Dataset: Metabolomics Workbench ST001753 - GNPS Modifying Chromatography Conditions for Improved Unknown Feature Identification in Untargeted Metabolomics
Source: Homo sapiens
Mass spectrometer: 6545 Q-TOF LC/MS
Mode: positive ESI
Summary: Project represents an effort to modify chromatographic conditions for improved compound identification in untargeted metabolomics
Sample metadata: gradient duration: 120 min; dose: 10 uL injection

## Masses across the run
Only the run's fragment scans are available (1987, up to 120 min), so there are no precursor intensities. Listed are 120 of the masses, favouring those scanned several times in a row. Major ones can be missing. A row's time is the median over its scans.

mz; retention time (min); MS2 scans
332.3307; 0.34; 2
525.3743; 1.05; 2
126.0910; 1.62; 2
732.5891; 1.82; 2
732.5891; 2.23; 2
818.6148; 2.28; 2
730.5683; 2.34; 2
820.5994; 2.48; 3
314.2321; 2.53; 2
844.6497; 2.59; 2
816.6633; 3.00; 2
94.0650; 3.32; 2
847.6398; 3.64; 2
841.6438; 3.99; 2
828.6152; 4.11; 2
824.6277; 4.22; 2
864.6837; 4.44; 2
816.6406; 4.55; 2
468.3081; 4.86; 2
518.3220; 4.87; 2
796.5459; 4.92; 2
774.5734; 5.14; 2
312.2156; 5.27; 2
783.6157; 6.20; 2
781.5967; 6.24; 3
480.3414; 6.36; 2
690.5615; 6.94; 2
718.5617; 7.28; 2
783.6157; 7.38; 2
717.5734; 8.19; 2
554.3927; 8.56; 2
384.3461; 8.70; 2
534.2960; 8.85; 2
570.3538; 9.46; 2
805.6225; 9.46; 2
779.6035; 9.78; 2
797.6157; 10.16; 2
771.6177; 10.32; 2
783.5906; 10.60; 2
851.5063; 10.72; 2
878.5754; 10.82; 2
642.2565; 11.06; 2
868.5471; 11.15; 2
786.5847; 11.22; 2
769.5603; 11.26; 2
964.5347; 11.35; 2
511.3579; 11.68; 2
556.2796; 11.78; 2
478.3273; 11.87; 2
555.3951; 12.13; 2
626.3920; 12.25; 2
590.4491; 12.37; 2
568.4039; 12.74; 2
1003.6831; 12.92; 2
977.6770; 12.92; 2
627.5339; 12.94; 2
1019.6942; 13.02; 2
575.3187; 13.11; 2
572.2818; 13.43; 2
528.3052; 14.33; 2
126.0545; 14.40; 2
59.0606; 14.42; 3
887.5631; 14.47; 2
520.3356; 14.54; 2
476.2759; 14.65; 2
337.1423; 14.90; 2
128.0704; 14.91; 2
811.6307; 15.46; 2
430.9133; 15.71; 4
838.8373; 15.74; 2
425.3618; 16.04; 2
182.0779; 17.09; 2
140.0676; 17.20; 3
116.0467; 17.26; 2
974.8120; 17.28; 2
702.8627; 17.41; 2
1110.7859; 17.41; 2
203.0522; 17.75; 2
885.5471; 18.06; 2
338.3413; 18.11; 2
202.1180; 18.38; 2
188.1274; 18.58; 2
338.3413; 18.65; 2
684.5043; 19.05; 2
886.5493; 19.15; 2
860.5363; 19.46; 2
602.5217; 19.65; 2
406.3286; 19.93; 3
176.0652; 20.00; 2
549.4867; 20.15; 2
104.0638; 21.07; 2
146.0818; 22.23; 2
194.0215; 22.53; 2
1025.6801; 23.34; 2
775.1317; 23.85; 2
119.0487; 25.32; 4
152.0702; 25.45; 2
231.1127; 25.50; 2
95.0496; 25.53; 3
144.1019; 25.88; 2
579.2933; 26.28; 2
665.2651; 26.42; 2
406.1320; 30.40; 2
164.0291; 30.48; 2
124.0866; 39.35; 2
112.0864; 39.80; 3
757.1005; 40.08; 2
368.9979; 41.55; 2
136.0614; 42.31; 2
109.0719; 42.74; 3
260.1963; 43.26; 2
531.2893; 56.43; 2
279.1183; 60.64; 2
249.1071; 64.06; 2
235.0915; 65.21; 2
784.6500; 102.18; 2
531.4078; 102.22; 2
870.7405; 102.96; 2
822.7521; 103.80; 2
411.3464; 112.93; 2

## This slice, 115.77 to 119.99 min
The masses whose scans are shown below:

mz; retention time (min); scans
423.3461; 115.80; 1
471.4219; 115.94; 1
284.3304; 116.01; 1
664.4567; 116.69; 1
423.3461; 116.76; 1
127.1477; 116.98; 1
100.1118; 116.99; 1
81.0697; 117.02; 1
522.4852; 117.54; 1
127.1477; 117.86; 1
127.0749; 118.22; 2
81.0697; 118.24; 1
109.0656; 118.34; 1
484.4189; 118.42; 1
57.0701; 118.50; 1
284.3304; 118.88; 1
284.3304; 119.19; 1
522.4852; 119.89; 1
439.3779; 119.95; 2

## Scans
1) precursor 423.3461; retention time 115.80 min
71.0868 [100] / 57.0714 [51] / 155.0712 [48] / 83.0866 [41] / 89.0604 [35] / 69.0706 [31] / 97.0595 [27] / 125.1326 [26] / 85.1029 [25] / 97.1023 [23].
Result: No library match. No confident formula. Small ions: 155.0712 C8H11O3+, 125.1326 C9H17+, 89.0604 C4H9O2+, 83.0866 C6H11+, 69.0706 C5H9+. Possible markers: 89.0604 (polyethylene glycol unit).

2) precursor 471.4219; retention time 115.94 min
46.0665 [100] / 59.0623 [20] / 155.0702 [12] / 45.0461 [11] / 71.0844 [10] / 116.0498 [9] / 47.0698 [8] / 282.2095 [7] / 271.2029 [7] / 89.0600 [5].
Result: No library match. No confident formula. Small ions: 116.0498 C8H6N+, 71.0844 C5H11+.

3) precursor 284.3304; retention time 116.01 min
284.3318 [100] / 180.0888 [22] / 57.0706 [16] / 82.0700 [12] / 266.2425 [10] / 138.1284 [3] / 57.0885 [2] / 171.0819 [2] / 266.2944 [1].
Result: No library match. No confident formula. Small ions: 57.0706 C4H9+.

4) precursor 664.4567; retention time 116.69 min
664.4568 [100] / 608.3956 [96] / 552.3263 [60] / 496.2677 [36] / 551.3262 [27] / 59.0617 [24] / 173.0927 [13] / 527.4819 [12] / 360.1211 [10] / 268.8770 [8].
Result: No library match. Ranked ion formulas (unconfirmed): C34H67NO9P+, score 0.09. Precursor loses C4H8 to 608.3956.

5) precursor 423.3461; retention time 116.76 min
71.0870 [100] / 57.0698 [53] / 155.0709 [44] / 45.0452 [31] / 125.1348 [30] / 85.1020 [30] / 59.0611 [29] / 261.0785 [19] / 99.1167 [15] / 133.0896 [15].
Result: Ion C26H47O4+, likely [M+H]+ of C26H46O4; structure open.

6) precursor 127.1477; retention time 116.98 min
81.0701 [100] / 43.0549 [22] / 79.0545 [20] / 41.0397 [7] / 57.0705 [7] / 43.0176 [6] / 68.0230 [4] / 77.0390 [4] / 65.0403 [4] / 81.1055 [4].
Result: Best ion formula, uncertain: C9H19+. This spectrum alone may not be enough to confirm it. Some main peaks are unassigned, so the spectrum may be mixed.

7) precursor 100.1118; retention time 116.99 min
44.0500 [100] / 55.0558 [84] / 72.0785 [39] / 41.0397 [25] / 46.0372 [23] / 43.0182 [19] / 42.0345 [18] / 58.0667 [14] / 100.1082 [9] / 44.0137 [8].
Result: Composition C6H14N+; not identified further. This ion alone may not settle the call. Some main peaks are unassigned, so the spectrum may be mixed.

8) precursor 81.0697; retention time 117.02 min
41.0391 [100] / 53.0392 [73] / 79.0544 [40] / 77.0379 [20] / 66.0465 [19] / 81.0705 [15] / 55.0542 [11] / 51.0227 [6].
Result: Best ion formula, uncertain: C6H9+. Confidence 0.73.
Annotated peaks:
  41.0391 C3H5+
  51.0227 C4H3+
  53.0392 C4H5+
  55.0542 C4H7+
  81.0705 precursor

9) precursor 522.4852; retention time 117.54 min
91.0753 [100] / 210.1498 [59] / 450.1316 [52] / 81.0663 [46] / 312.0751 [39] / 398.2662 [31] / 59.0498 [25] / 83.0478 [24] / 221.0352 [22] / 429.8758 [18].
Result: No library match. No confident formula. Small ions: 91.0753 C4H11O2+, 59.0498 C3H7O+.

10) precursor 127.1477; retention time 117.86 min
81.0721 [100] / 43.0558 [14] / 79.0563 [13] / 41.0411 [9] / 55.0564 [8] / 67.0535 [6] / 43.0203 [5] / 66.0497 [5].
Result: Best ion formula, uncertain: C9H19+. This spectrum alone may not be enough to confirm it. Some main peaks are unassigned, so the spectrum may be mixed.

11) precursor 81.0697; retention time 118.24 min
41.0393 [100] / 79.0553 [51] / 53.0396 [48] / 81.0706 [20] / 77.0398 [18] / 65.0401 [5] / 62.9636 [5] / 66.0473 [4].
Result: Best ion formula, uncertain: C6H9+. Confidence 0.73.
Annotated peaks:
  41.0393 C3H5+
  53.0396 C4H5+
  81.0706 precursor

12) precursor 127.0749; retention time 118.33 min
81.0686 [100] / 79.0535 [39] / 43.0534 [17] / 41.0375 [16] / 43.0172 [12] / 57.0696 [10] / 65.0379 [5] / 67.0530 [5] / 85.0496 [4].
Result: Ion C7H11O2+, likely [M+H]+ of C7H10O2; structure open.

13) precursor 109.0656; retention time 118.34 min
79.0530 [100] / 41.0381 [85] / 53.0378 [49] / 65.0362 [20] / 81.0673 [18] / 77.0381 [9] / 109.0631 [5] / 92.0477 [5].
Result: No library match. No confident formula. Small ions: 77.0381 C6H5+, 53.0378 C4H5+, 41.0381 C3H5+.

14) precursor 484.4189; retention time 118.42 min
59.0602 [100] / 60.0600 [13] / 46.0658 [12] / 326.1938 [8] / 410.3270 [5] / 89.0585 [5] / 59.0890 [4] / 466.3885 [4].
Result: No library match. No confident formula. Small ions: 59.0602 C2H7N2+, 46.0658 C2H8N+.

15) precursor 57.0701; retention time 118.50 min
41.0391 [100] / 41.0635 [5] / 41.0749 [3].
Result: Best ion formula, uncertain: C4H9+. Possibly formed in the source. Confidence 0.74.
Annotated peaks:
  41.0391 C3H5+

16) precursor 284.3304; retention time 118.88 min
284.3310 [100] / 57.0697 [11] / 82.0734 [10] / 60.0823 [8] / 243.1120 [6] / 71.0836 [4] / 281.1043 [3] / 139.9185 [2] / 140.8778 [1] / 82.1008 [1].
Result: Composition C19H42N+; not identified further.

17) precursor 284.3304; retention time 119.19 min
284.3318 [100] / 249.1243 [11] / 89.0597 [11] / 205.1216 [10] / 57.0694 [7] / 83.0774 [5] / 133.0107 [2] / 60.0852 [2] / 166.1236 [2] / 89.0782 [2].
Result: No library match. No confident formula. Small ions: 57.0694 C4H9+.

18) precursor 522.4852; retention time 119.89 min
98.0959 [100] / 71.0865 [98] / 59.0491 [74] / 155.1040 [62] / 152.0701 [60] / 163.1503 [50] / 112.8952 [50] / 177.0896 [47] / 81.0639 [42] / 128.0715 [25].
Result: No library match. Ranked ion formulas (unconfirmed): C33H64NO3+, score 0.57. If right, neutral C33H63NO3, [M+H]+. Assuming C33H64NO3+: fragments: 152.0701 C8H10NO2+, 128.0715 C6H10NO2+, 98.0959 C6H12N+, 71.0865 C5H11+, 59.0491 C3H7O+.

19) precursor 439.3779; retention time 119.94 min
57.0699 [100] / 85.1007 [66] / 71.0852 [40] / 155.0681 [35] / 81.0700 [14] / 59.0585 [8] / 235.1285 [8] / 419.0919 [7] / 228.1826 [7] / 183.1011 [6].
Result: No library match. Ranked ion formulas (unconfirmed): C27H51O4+, score 0.74. If right, neutral C27H50O4, [M+H]+. Assuming C27H51O4+: assigned product ions: 183.1011 C10H15O3+, 85.1007 C6H13+, 81.0700 C6H9+, 71.0852 C5H11+, 57.0699 C4H9+.

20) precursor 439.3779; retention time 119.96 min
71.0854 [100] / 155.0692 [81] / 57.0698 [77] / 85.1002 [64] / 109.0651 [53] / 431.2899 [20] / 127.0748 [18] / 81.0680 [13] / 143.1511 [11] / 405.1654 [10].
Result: Ion C27H51O4+, likely [M+H]+ of C27H50O4; structure open. Confidence 0.97.
Annotated peaks:
  57.0698 C4H9+
  71.0854 C5H11+
  85.1002 C6H13+
  109.0651 C7H9O+
  127.0748 C7H11O2+
  155.0692 C8H11O3+
Chance of each structure for C27H50O4 [M+H]+:
  CC(C)CCCCCCCOC(=O)C1CCCCC1C(=O)OCCCCCCC(C)C (in silico) (0.10)
  CC(C)CCCCCCCCOC(=O)C1CCCCC1C(=O)OCCCCCC(C)C (0.08)
  CC(C)CCCCCCCCCOC(=O)C1CCCCC1C(=O)OCCCCC(C)C (0.07)
  CC(C)CCCCCCCCCCOC(=O)C1CCCCC1C(=O)OCCCC(C)C (0.05)
  CCCCCCCOC(=O)C1CCCCC1C(=O)OCCCCCCCCCC(C)C (0.03)
  none of these (0.67)

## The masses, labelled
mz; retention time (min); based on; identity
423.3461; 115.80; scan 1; unassigned
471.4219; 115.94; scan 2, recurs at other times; unassigned (perhaps background, or a peak's tail)
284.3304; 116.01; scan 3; unassigned
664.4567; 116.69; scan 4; unassigned
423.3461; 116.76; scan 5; probably C26H46O4 [M+H]+
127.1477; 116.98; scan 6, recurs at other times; tentatively C9H19+ (the spectrum may be mixed) (perhaps background, or a peak's tail)
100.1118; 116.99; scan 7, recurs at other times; probably C6H14N+ (the spectrum may be mixed) (perhaps background, or a peak's tail)
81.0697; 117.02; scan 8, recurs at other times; tentatively C6H9+ (perhaps background, or a peak's tail)
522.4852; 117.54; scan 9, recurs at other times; unassigned (perhaps background, or a peak's tail)
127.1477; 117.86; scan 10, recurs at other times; tentatively C9H19+ (the spectrum may be mixed) (perhaps background, or a peak's tail)
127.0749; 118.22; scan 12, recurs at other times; probably C7H10O2 [M+H]+ (perhaps background, or a peak's tail)
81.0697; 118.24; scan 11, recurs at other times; tentatively C6H9+ (perhaps background, or a peak's tail)
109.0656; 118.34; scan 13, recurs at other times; unassigned (perhaps background, or a peak's tail)
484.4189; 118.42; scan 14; unassigned
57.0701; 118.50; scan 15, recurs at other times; tentatively C4H9+ (perhaps background, or a peak's tail)
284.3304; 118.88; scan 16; probably C19H42N+
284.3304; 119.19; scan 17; unassigned
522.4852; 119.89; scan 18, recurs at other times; unassigned (perhaps background, or a peak's tail)
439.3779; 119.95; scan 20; probably C27H50O4 [M+H]+